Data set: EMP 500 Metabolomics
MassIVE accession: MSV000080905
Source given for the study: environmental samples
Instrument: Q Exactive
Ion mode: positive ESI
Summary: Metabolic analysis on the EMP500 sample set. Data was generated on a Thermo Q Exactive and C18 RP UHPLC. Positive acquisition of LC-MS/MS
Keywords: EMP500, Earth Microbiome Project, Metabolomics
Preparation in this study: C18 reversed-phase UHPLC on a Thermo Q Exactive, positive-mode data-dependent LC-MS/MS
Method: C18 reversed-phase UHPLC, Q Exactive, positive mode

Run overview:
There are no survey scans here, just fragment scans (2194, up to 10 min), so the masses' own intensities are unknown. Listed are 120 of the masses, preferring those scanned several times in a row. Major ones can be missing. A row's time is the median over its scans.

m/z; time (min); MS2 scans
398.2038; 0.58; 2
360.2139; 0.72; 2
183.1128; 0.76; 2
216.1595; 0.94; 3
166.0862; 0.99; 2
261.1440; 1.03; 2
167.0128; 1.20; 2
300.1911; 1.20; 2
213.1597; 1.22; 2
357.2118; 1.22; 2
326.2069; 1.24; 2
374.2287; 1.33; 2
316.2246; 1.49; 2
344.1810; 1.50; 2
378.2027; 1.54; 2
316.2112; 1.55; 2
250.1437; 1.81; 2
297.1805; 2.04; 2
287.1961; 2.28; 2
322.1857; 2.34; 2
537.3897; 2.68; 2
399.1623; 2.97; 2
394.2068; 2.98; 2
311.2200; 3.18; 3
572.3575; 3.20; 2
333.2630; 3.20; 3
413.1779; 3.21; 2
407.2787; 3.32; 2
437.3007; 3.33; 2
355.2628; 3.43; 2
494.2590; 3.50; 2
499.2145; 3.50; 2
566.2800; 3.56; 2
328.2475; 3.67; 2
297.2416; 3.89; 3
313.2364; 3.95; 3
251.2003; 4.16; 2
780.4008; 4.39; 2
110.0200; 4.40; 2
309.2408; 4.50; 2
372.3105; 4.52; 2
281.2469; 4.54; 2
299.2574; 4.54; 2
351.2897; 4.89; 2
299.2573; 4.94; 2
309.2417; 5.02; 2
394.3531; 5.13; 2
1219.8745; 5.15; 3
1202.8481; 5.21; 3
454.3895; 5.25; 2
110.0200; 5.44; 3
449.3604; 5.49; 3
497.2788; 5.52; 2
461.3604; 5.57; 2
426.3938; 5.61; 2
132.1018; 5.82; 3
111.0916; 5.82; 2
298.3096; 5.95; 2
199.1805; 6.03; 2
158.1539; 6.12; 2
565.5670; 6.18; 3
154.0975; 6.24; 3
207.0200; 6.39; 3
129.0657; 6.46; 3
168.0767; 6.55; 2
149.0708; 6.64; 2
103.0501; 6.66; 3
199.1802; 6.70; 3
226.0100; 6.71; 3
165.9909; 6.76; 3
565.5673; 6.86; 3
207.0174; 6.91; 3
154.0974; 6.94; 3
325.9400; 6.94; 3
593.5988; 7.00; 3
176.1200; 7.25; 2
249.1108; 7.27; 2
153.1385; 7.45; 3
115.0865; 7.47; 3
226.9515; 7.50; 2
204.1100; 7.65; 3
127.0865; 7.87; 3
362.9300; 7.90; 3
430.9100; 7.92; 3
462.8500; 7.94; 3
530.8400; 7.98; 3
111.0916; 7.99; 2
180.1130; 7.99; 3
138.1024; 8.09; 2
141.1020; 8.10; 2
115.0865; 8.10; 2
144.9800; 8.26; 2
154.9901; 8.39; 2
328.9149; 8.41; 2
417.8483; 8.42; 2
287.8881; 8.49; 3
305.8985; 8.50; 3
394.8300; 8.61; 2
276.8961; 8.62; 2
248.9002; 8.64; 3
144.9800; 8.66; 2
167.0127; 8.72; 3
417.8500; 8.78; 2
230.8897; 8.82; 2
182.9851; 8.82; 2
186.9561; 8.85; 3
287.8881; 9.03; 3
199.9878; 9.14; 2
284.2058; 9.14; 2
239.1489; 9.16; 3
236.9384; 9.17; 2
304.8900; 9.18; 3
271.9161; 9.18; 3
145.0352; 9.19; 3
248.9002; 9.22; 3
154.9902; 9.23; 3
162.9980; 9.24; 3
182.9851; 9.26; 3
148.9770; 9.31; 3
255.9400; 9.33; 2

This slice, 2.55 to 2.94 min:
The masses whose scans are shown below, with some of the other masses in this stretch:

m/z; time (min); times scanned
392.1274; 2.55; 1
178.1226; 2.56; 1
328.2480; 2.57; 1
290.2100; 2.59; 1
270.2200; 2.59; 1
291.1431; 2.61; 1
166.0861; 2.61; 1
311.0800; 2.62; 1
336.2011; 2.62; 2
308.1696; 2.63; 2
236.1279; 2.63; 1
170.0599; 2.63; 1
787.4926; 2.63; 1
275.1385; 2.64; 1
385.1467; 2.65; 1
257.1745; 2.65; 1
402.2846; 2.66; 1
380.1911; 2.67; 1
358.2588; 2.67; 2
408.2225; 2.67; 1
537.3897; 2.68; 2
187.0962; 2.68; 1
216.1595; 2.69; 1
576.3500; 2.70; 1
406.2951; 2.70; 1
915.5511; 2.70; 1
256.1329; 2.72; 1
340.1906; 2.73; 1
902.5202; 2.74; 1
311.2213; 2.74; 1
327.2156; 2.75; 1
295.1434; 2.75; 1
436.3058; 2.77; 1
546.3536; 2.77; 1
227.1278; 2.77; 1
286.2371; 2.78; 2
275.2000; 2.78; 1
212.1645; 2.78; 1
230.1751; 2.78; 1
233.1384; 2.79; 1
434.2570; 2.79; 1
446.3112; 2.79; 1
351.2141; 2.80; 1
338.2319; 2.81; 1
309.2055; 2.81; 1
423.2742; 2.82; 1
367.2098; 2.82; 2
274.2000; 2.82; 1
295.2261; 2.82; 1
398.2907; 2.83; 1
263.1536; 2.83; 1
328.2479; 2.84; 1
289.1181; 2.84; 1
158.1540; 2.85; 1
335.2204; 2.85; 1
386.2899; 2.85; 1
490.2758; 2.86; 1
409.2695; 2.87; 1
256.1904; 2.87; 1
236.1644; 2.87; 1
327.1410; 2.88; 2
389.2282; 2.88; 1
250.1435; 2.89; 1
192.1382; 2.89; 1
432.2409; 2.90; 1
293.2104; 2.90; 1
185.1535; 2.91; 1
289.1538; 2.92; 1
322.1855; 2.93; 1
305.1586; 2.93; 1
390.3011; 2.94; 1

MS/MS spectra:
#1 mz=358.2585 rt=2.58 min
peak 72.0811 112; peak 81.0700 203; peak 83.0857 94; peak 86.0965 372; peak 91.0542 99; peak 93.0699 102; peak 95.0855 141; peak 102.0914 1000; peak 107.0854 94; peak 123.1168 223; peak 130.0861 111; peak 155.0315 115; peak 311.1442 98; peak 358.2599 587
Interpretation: Ion formula probably C19H36NO5+.
Peak formulas, by exact mass:
358.2599 = C19H36NO5+ (precursor)
130.0861 = C6H12NO2+
123.1168 = C9H15+
107.0854 = C8H11+
102.0914 = C5H12NO+
95.0855 = C7H11+
93.0699 = C7H9+
91.0542 = C7H7+
86.0965 = C5H12N+
83.0857 = C6H11+
81.0700 = C6H9+
72.0811 = C4H10N+

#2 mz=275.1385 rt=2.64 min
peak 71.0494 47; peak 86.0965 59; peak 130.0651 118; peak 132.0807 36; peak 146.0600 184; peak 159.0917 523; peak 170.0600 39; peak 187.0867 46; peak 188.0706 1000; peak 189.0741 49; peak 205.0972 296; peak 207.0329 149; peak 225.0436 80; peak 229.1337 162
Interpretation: Ion C15H19N2O3+, likely [M+H]+ of C15H18N2O3; structure open. Class: Carboxylic acids and derivatives.
Peak formulas, by exact mass:
229.1337 = C14H17N2O+ (loss of CH2O2)
205.0972 = C11H13N2O2+ (loss of C4H6O)
188.0706 = C11H10NO2+ (loss of C4H9NO)
187.0867 = C11H11N2O+ (loss of C4H8O2)
159.0917 = C10H11N2+
146.0600 = C9H8NO+
130.0651 = C9H8N+
86.0965 = C5H12N+
71.0494 = C4H7O+
Candidates for C15H18N2O3 [M+H]+, with the chance of each:
3-(1H-indol-3-yl)-2-(2-methylpropanamido)propanoic acid, CC(C)C(=O)NC(Cc1c[nH]c2ccccc12)C(=O)O, p=0.07
C4:0 N-Acyl Tryptophan, CCCC(=O)NC(Cc1c[nH]c2ccccc12)C(=O)O (in silico), p=0.05
something else, p=0.88

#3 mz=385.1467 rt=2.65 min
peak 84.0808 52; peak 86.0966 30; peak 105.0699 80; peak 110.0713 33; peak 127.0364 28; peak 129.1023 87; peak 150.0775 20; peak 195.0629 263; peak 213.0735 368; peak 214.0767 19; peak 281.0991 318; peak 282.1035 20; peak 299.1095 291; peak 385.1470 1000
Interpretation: Low-mass fragments fit 105.0699 C8H9+, 86.0966 C5H12N+, 84.0808 C5H10N+.

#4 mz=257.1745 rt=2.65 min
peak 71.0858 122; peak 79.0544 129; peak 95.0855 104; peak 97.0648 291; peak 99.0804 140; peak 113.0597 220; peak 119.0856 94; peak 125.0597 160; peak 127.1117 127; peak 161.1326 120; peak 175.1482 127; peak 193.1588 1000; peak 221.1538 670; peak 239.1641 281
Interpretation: Composition C14H25O4+; not identified further.
Peak formulas, by exact mass:
239.1641 = C14H23O3+ (loss of H2O)
221.1538 = C14H21O2+ (loss of 2 H2O)
193.1588 = C13H21O+ (loss of CH2O2 + H2O)
175.1482 = C13H19+
161.1326 = C12H17+
127.1117 = C8H15O+
125.0597 = C7H9O2+
119.0856 = C9H11+
113.0597 = C6H9O2+
99.0804 = C6H11O+
97.0648 = C6H9O+
95.0855 = C7H11+
79.0544 = C6H7+
71.0858 = C5H11+

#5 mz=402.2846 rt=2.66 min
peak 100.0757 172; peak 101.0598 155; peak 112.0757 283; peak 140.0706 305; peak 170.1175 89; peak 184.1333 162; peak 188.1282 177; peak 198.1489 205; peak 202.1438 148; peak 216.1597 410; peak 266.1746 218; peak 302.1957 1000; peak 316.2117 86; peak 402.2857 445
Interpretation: Ion formula probably C21H40NO6+.
Peak formulas, by exact mass:
402.2857 = C21H40NO6+ (precursor)
316.2117 = C16H30NO5+ (loss of C5H10O)
302.1957 = C15H28NO5+
216.1597 = C11H22NO3+
202.1438 = C10H20NO3+
198.1489 = C11H20NO2+
188.1282 = C9H18NO3+
184.1333 = C10H18NO2+
170.1175 = C9H16NO2+
140.0706 = C7H10NO2+
112.0757 = C6H10NO+
101.0598 = C5H9O2+
100.0757 = C5H10NO+

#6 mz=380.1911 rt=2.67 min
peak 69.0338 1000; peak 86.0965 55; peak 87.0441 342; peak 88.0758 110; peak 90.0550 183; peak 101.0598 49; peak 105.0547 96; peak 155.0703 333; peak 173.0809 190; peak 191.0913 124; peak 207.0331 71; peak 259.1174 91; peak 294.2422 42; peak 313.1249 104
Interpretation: Likely CC(O)CC(=O)OC(C)CC(=O)OC(C)CC(=O)OC(C)CC(=O)O (C16H26O9, [M+NH4]+). Class: Carboxylic acids and derivatives.
Peak formulas, by exact mass:
259.1174 = C12H19O6+
191.0913 = C8H15O5+
173.0809 = C8H13O4+
155.0703 = C8H11O3+
105.0547 = C4H9O3+
101.0598 = C5H9O2+
87.0441 = C4H7O2+
69.0338 = C4H5O+
Candidates for C16H26O9 [M+NH4]+, with the chance of each:
CC(O)CC(=O)OC(C)CC(=O)OC(C)CC(=O)OC(C)CC(=O)O, p=0.75
something else, p=0.25

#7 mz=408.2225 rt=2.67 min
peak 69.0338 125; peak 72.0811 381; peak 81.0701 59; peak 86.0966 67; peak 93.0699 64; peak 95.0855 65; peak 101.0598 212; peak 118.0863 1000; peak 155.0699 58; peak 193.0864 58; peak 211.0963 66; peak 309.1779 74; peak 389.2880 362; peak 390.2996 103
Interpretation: Composition C18H34NO9+; not identified further. Class: Carboxylic acids and derivatives. A better scan would help confirm this.
Peak formulas, by exact mass:
211.0963 = C11H15O4+
193.0864 = C11H13O3+
155.0699 = C8H11O3+
101.0598 = C5H9O2+
95.0855 = C7H11+
93.0699 = C7H9+
81.0701 = C6H9+
69.0338 = C4H5O+

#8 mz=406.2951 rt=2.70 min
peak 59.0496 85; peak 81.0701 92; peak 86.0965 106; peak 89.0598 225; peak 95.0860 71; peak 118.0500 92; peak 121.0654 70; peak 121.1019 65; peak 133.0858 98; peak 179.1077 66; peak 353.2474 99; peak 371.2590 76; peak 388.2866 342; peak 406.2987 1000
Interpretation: Neutral losses: H2O to 388.2866, H2O + NH3 to 371.2590. Low-mass fragments fit 121.1019 C9H13+, 121.0654 C8H9O+, 118.0500 C4H8NO3+, 95.0860 C7H11+, 89.0598 C4H9O2+, 86.0965 C5H12N+, 81.0701 C6H9+, 59.0496 C3H7O+. Possible markers: 89.0598 (polyethylene glycol unit), 86.0965 (leucine or isoleucine immonium).

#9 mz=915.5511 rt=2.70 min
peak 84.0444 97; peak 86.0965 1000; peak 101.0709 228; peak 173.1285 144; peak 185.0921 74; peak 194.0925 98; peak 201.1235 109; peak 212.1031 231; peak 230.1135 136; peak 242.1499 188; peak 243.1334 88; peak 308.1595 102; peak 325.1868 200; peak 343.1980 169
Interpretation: Low-mass fragments fit 101.0709 C4H9N2O+, 86.0965 C5H12N+, 84.0444 C4H6NO+. Possible markers: 86.0965 (leucine or isoleucine immonium).

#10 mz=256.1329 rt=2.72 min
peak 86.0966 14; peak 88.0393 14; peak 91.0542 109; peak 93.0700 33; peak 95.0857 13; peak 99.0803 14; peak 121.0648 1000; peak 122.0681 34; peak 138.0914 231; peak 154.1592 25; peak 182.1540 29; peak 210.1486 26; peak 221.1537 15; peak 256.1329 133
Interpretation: Tentatively N-[2-(4-hydroxyphenyl)ethyl]-2-phenylacetamide, O=C(Cc1ccccc1)NCCc1ccc(O)cc1 (C16H17NO2, [M+H]+).
Peak formulas, by exact mass:
256.1329 = C16H18NO2+ (precursor)
138.0914 = C8H12NO+
121.0648 = C8H9O+
91.0542 = C7H7+
Candidates for C16H17NO2 [M+H]+, with the chance of each:
N-[2-(4-hydroxyphenyl)ethyl]-2-phenylacetamide, O=C(Cc1ccccc1)NCCc1ccc(O)cc1, p=0.67
something else, p=0.33

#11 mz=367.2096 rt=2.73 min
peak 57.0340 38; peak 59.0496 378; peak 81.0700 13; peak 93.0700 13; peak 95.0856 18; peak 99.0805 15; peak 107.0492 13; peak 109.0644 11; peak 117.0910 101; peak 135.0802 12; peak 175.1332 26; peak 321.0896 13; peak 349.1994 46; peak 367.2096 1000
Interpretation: Ion C20H31O6+, likely [M+H]+ of C20H30O6; structure open. A better scan would help confirm this.
Peak formulas, by exact mass:
367.2096 = C20H31O6+ (precursor)
349.1994 = C20H29O5+ (loss of H2O)
175.1332 = C9H19O3+
117.0910 = C6H13O2+
95.0856 = C7H11+
59.0496 = C3H7O+
57.0340 = C3H5O+

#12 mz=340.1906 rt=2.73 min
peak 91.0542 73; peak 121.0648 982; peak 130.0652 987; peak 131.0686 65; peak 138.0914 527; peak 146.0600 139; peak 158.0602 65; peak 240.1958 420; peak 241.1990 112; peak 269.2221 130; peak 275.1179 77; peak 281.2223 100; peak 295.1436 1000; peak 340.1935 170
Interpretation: Ion formula probably C21H26NO3+.
Peak formulas, by exact mass:
340.1935 = C21H26NO3+ (precursor)
158.0602 = C10H8NO+
146.0600 = C9H8NO+
138.0914 = C8H12NO+
130.0652 = C9H8N+
121.0648 = C8H9O+
91.0542 = C7H7+

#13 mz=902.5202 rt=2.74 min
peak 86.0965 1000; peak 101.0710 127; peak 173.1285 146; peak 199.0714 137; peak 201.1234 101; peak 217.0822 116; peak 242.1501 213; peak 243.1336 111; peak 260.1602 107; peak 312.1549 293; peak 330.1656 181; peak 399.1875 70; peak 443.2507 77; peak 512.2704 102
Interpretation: Ion formula probably C38H80NO22+. This ion alone may not settle the call.
Peak formulas, by exact mass:
443.2507 = C19H39O11+
399.1875 = C16H31O11+
330.1656 = C16H26O7+•
86.0965 = C5H12N+

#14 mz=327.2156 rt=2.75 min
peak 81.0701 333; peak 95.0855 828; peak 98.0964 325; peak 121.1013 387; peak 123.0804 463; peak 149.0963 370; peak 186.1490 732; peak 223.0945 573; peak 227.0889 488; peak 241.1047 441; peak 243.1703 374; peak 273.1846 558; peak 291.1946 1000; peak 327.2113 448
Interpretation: Neutral losses: 2 H2O to 291.1946, 3 H2O to 273.1846. Low-mass fragments fit 121.1013 C9H13+, 98.0964 C6H12N+, 95.0855 C7H11+, 81.0701 C6H9+.

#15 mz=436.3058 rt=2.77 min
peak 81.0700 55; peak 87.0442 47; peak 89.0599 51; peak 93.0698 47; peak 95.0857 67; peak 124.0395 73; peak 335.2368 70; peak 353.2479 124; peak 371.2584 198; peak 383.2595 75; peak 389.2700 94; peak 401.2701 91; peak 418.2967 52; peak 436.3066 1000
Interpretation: Composition C25H42NO5+; not identified further.
Peak formulas, by exact mass:
436.3066 = C25H42NO5+ (precursor)
418.2967 = C25H40NO4+ (loss of H2O)
401.2701 = C25H37O4+ (loss of H2O + NH3)
389.2700 = C24H37O4+ (loss of CH5NO)
383.2595 = C25H35O3+ (loss of 2 H2O + NH3)
371.2584 = C24H35O3+
353.2479 = C24H33O2+
335.2368 = C24H31O+
95.0857 = C7H11+
93.0698 = C7H9+
87.0442 = C4H7O2+
81.0700 = C6H9+

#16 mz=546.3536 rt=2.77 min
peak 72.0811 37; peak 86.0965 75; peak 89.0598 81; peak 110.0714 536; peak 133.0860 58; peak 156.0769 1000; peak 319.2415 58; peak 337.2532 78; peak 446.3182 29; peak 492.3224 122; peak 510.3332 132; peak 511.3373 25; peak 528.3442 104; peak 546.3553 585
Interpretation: Ion C30H48N3O6+, likely [M+H]+ of C30H47N3O6; structure open. Class: Steroids and steroid derivatives.
Peak formulas, by exact mass:
546.3553 = C30H48N3O6+ (precursor)
528.3442 = C30H46N3O5+ (loss of H2O)
510.3332 = C30H44N3O4+ (loss of 2 H2O)
492.3224 = C30H42N3O3+ (loss of 3 H2O)
337.2532 = C24H33O+
319.2415 = C24H31+
156.0769 = C6H10N3O2+
110.0714 = C5H8N3+
86.0965 = C5H12N+
Candidates for C30H47N3O6 [M+H]+, with the chance of each:
His-CA, CC(CCC(=O)NC(Cc1cnc[nH]1)C(=O)O)C1CCC2C3C(O)CC4CC(O)CCC4(C)C3CC(O)C12C, p=0.14
His-bMCA, CC(CCC(=O)NC(Cc1cnc[nH]1)C(=O)O)C1CCC2C3C(O)C(O)C4CC(O)CCC4(C)C3CCC12C (in silico), p=0.08
something else, p=0.78

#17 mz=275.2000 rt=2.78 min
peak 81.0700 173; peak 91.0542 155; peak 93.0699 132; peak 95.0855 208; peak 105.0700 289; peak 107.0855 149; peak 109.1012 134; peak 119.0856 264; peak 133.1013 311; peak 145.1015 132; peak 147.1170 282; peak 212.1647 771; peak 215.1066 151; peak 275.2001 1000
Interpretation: Composition C18H27O2+; not identified further. May be an in-source fragment.
Peak formulas, by exact mass:
275.2001 = C18H27O2+ (precursor)
147.1170 = C11H15+
145.1015 = C11H13+
133.1013 = C10H13+
119.0856 = C9H11+
109.1012 = C8H13+
107.0855 = C8H11+
105.0700 = C8H9+
95.0855 = C7H11+
93.0699 = C7H9+
91.0542 = C7H7+
81.0700 = C6H9+

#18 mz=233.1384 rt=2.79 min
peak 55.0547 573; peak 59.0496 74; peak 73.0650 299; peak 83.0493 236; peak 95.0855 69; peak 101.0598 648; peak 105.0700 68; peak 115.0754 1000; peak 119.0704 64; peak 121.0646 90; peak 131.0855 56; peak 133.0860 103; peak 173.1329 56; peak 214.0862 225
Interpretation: Ion C11H21O5+, likely [M+H]+ of C11H20O5; structure open.
Peak formulas, by exact mass:
133.0860 = C6H13O3+
131.0855 = C10H11+
121.0646 = C8H9O+
119.0704 = C5H11O3+
115.0754 = C6H11O2+
105.0700 = C8H9+
101.0598 = C5H9O2+
95.0855 = C7H11+
83.0493 = C5H7O+
73.0650 = C4H9O+
59.0496 = C3H7O+
55.0547 = C4H7+

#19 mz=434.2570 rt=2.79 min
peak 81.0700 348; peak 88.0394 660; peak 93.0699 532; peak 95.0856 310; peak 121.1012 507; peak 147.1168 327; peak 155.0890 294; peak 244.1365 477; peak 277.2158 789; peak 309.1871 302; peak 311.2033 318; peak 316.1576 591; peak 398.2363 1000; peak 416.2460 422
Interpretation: Ion C21H40NO6S+, likely [M+H]+ of C21H39NO6S; structure open.
Peak formulas, by exact mass:
416.2460 = C21H38NO5S+ (loss of H2O)
398.2363 = C21H36NO4S+ (loss of 2 H2O)
316.1576 = C15H26NO4S+
311.2033 = C18H31O2S+
309.1871 = C18H29O2S+
277.2158 = C18H29O2+
244.1365 = C12H22NO2S+
155.0890 = C9H15S+
147.1168 = C11H15+
121.1012 = C9H13+
95.0856 = C7H11+
93.0699 = C7H9+
88.0394 = C3H6NO2+
81.0700 = C6H9+
Candidates for C21H39NO6S [M+H]+, with the chance of each:
CCCCCC(O)C(O)C(C=CCCCCCCCC(=O)O)SCC(N)C(=O)O (in silico), p=0.05
CCCCCC(O)C(C=CC(O)CCCCCCCC(=O)O)SCC(N)C(=O)O (in silico), p=0.05
something else, p=0.90

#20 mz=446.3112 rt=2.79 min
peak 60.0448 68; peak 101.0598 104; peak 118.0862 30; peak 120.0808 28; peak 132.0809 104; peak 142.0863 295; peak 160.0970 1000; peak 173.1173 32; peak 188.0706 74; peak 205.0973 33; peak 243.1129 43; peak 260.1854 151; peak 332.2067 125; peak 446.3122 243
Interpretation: Ion formula probably C23H44NO7+.
Peak formulas, by exact mass:
446.3122 = C23H44NO7+ (precursor)
332.2067 = C16H30NO6+
260.1854 = C13H26NO4+
188.0706 = C11H10NO2+
160.0970 = C7H14NO3+
142.0863 = C7H12NO2+
132.0809 = C9H10N+
101.0598 = C5H9O2+
60.0448 = C2H6NO+
Candidates for C23H43NO7 [M+H]+, with the chance of each:
CCC1CCC(C)C(OC2C(C)CC(C)C(OC3OCC(C)(O)C(NC)C3O)C2O)O1, p=0.18
something else, p=0.82

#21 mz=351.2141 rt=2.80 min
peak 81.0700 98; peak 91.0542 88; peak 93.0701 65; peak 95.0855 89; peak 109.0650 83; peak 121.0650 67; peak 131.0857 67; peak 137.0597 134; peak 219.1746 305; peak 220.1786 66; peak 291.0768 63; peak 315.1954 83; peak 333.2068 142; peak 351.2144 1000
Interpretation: Ion formula probably C20H31O5+. A better scan would help confirm this.
Peak formulas, by exact mass:
351.2144 = C20H31O5+ (precursor)
333.2068 = C20H29O4+ (loss of H2O)
315.1954 = C20H27O3+ (loss of 2 H2O)
219.1746 = C15H23O+
137.0597 = C8H9O2+
131.0857 = C10H11+
121.0650 = C8H9O+
109.0650 = C7H9O+
95.0855 = C7H11+
93.0701 = C7H9+
91.0542 = C7H7+
81.0700 = C6H9+

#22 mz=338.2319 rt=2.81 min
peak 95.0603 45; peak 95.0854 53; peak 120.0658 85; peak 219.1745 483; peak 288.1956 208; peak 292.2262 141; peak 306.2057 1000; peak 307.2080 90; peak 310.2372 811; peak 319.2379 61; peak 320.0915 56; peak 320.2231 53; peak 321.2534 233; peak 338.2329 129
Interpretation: Ion C19H32NO4+, likely [M+H]+ of C19H31NO4; structure open.
Peak formulas, by exact mass:
338.2329 = C19H32NO4+ (precursor)
320.2231 = C19H30NO3+ (loss of H2O)
310.2372 = C18H32NO3+ (loss of CO)
306.2057 = C18H28NO3+ (loss of CH4O)
292.2262 = C18H30NO2+ (loss of CH2O2)
288.1956 = C18H26NO2+
219.1745 = C15H23O+
120.0658 = C4H10NO3+
95.0854 = C7H11+

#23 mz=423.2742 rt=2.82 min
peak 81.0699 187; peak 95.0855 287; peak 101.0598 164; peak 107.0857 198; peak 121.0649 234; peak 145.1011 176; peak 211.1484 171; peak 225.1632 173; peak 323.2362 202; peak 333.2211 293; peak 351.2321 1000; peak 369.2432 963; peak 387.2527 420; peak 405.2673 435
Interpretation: Ranked ion formulas (unconfirmed): C25H35N4O2+, score 0.24. Neutral losses: 2 H2O to 387.2527, 3 H2O to 369.2432. Low-mass fragments fit 145.1011 C11H13+, 107.0857 C8H11+, 95.0855 C7H11+, 81.0699 C6H9+.

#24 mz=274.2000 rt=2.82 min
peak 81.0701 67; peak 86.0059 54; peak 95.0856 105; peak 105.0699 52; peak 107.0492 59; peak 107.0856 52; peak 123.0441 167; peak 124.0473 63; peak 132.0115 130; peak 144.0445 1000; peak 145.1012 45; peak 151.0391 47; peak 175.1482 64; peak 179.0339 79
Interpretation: Ion formula probably C14H28NO4+. A better scan would help confirm this.

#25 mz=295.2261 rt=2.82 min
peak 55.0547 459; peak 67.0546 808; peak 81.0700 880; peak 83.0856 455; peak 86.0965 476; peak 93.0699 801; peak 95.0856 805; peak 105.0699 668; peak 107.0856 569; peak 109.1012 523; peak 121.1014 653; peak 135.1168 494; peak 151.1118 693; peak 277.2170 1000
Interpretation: Neutral losses: H2O to 277.2170. Low-mass fragments fit 135.1168 C10H15+, 121.1014 C9H13+, 109.1012 C8H13+, 107.0856 C8H11+, 105.0699 C8H9+, 95.0856 C7H11+, 93.0699 C7H9+, 86.0965 C5H12N+, 83.0856 C6H11+, 81.0700 C6H9+, 67.0546 C5H7+, 55.0547 C4H7+. Possible markers: 86.0965 (leucine or isoleucine immonium).

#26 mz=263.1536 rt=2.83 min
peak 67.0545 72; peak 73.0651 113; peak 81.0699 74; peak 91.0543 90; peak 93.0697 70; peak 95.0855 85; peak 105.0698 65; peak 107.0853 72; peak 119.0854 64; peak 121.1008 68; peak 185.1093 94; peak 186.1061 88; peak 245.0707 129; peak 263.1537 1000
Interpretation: Low-mass fragments fit 119.0854 C9H11+, 105.0698 C8H9+, 95.0855 C7H11+, 93.0697 C7H9+, 91.0543 C7H7+, 81.0699 C6H9+, 73.0651 C4H9O+, 67.0545 C5H7+. Possible markers: 91.0543 (benzyl or tropylium).

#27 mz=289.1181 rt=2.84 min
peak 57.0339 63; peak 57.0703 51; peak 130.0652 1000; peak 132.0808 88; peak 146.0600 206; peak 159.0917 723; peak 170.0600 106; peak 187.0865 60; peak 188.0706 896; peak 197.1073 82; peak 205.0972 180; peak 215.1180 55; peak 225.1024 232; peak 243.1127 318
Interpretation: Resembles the [M+H]+ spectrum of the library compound (CCC(=O)NC(Cc1c[nH]c2ccccc12)C(=O)O, m/z 261.1234); the precursor differs by +CO. Likely C15H16N2O4, observed as [M+H]+. The formula is firmer than the structure.
Peak formulas, by exact mass:
243.1127 = C14H15N2O2+ (loss of CH2O2)
225.1024 = C14H13N2O+ (loss of CH2O2 + H2O)
215.1180 = C13H15N2O+ (loss of C2H2O3)
205.0972 = C11H13N2O2+ (loss of C4H4O2)
197.1073 = C13H13N2+ (loss of C2H4O4)
188.0706 = C11H10NO2+
187.0865 = C11H11N2O+
170.0600 = C11H8NO+
159.0917 = C10H11N2+
146.0600 = C9H8NO+
132.0808 = C9H10N+
130.0652 = C9H8N+
57.0339 = C3H5O+

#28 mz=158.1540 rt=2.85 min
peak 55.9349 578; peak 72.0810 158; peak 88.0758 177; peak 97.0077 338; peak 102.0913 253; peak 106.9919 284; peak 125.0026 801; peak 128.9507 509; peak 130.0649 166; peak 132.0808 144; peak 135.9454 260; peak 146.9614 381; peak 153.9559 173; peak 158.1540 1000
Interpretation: Composition C9H20NO+; not identified further. A better scan would help confirm this. Much of the strong signal is not assigned to this ion.

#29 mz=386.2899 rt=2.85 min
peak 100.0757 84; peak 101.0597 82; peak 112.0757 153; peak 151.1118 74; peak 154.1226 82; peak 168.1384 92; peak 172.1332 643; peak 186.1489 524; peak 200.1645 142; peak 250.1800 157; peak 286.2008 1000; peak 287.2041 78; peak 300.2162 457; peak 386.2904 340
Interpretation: Ion formula probably C21H40NO5+.
Peak formulas, by exact mass:
386.2904 = C21H40NO5+ (precursor)
300.2162 = C16H30NO4+ (loss of C5H10O)
286.2008 = C15H28NO4+
200.1645 = C11H22NO2+
186.1489 = C10H20NO2+
172.1332 = C9H18NO2+
168.1384 = C10H18NO+
154.1226 = C9H16NO+
151.1118 = C10H15O+
112.0757 = C6H10NO+
101.0597 = C5H9O2+
100.0757 = C5H10NO+

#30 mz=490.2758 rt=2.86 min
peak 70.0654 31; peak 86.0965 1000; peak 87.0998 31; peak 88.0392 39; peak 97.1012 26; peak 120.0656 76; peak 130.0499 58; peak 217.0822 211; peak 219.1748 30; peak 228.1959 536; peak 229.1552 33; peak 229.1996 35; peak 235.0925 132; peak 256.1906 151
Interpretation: Ranked ion formulas (unconfirmed): C22H40N3O9+, score 0.15. Low-mass fragments fit 130.0499 C5H8NO3+, 120.0656 C4H10NO3+, 86.0965 C5H12N+. Possible markers: 86.0965 (leucine or isoleucine immonium).

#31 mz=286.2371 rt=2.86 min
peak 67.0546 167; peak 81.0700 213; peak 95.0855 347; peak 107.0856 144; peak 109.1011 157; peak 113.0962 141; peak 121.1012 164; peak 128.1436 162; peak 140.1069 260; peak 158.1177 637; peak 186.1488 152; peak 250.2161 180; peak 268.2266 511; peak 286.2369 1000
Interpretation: Ion C16H32NO3+, likely [M+H]+ of C16H31NO3; structure open.
Peak formulas, by exact mass:
286.2369 = C16H32NO3+ (precursor)
268.2266 = C16H30NO2+ (loss of H2O)
250.2161 = C16H28NO+ (loss of 2 H2O)
186.1488 = C10H20NO2+
158.1177 = C8H16NO2+
140.1069 = C8H14NO+
128.1436 = C8H18N+
121.1012 = C9H13+
113.0962 = C7H13O+
109.1011 = C8H13+
107.0856 = C8H11+
95.0855 = C7H11+
81.0700 = C6H9+
67.0546 = C5H7+

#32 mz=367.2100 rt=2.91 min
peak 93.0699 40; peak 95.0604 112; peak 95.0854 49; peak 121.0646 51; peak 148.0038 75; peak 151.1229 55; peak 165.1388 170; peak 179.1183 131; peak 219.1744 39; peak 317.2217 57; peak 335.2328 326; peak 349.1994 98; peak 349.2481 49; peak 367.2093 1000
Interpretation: Composition C20H31O6+; not identified further. A better scan would help confirm this.

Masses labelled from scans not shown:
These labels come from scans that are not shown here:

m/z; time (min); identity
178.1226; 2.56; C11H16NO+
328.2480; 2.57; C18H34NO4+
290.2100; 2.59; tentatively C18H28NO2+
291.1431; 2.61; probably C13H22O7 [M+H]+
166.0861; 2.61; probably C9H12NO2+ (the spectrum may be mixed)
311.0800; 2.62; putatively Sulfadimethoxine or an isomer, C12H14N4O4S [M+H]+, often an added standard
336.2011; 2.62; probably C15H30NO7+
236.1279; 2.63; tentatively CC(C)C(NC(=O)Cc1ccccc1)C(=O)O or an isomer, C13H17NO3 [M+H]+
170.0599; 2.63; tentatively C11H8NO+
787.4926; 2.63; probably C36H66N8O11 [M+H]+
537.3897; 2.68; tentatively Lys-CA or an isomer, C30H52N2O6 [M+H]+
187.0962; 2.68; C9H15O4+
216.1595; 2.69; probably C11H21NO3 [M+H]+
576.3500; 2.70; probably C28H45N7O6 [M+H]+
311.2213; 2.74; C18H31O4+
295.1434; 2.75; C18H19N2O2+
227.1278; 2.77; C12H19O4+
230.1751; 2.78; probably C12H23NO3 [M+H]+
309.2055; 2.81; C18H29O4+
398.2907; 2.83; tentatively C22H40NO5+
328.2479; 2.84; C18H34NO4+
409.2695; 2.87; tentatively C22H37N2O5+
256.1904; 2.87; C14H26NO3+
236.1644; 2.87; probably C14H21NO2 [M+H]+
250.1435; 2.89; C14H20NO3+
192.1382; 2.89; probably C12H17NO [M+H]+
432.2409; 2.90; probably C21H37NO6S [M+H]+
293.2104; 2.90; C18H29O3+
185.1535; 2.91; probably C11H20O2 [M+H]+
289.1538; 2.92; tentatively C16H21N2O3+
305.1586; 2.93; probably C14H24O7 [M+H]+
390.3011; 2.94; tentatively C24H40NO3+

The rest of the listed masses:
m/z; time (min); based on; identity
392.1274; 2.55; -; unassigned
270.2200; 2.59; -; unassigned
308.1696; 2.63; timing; probably [M+NH4]+ of the molecule that gives 291.1431 (C13H22O7)
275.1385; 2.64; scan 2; probably C15H18N2O3 [M+H]+
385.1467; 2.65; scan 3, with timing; probably [M+Na]+ of the molecule that gives 380.1911 (C16H26O9)
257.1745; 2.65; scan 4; C14H25O4+
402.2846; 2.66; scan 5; tentatively C21H40NO6+
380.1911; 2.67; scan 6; likely CC(O)CC(=O)OC(C)CC(=O)OC(C)CC(=O)OC(C)CC(=O)O, C16H26O9 [M+NH4]+
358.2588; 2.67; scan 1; tentatively C19H36NO5+
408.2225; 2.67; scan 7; probably C18H34NO9+
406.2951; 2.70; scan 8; unassigned
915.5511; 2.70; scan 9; unassigned
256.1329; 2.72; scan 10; tentatively N-[2-(4-hydroxyphenyl)ethyl]-2-phenylacetamide, C16H17NO2 [M+H]+
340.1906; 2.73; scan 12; tentatively C21H26NO3+
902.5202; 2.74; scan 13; tentatively C38H80NO22+
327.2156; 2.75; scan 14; unassigned
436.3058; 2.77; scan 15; C25H42NO5+
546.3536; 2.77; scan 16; probably C30H47N3O6 [M+H]+
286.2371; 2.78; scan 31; probably C16H31NO3 [M+H]+
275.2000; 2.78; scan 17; C18H27O2+
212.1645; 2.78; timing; probably [M+H-H2O]+ of the molecule that gives 230.1751 (C12H23NO3)
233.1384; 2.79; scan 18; probably C11H20O5 [M+H]+
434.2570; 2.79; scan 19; probably C21H39NO6S [M+H]+
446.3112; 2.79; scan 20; tentatively C23H44NO7+
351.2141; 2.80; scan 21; tentatively C20H31O5+
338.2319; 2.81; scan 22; probably C19H31NO4 [M+H]+
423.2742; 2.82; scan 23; unassigned
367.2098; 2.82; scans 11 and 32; probably C20H30O6 [M+H]+
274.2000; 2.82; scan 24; tentatively C14H28NO4+
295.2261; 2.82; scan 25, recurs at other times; unassigned (perhaps background, or a peak's tail)
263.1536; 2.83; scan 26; unassigned
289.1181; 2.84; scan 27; probably C15H16N2O4 [M+H]+
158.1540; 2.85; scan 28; probably C9H20NO+ (the spectrum may be mixed)
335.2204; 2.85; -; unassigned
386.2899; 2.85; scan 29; tentatively C21H40NO5+
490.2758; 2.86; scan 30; unassigned
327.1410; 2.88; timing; probably [M+Na]+ of the molecule that gives 305.1586 (C14H24O7)
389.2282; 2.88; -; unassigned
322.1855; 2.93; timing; probably [M+NH4]+ of the molecule that gives 305.1586 (C14H24O7)

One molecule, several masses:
- At 2.61 min, 2 masses probably come from one molecule, C13H22O7: 291.1431 [M+H]+ and 308.1696 [M+NH4]+.
- At 2.67 min, 2 masses probably come from one molecule, likely CC(O)CC(=O)OC(C)CC(=O)OC(C)CC(=O)OC(C)CC(=O)O (C16H26O9): 380.1911 [M+NH4]+ and 385.1467 [M+Na]+.
- At 2.78 min, 2 masses probably come from one molecule, C12H23NO3: 230.1751 [M+H]+ and 212.1645 [M+H-H2O]+.
- At 2.93 min, 3 masses probably come from one molecule, C14H24O7: 305.1586 [M+H]+, 327.1410 [M+Na]+ and 322.1855 [M+NH4]+.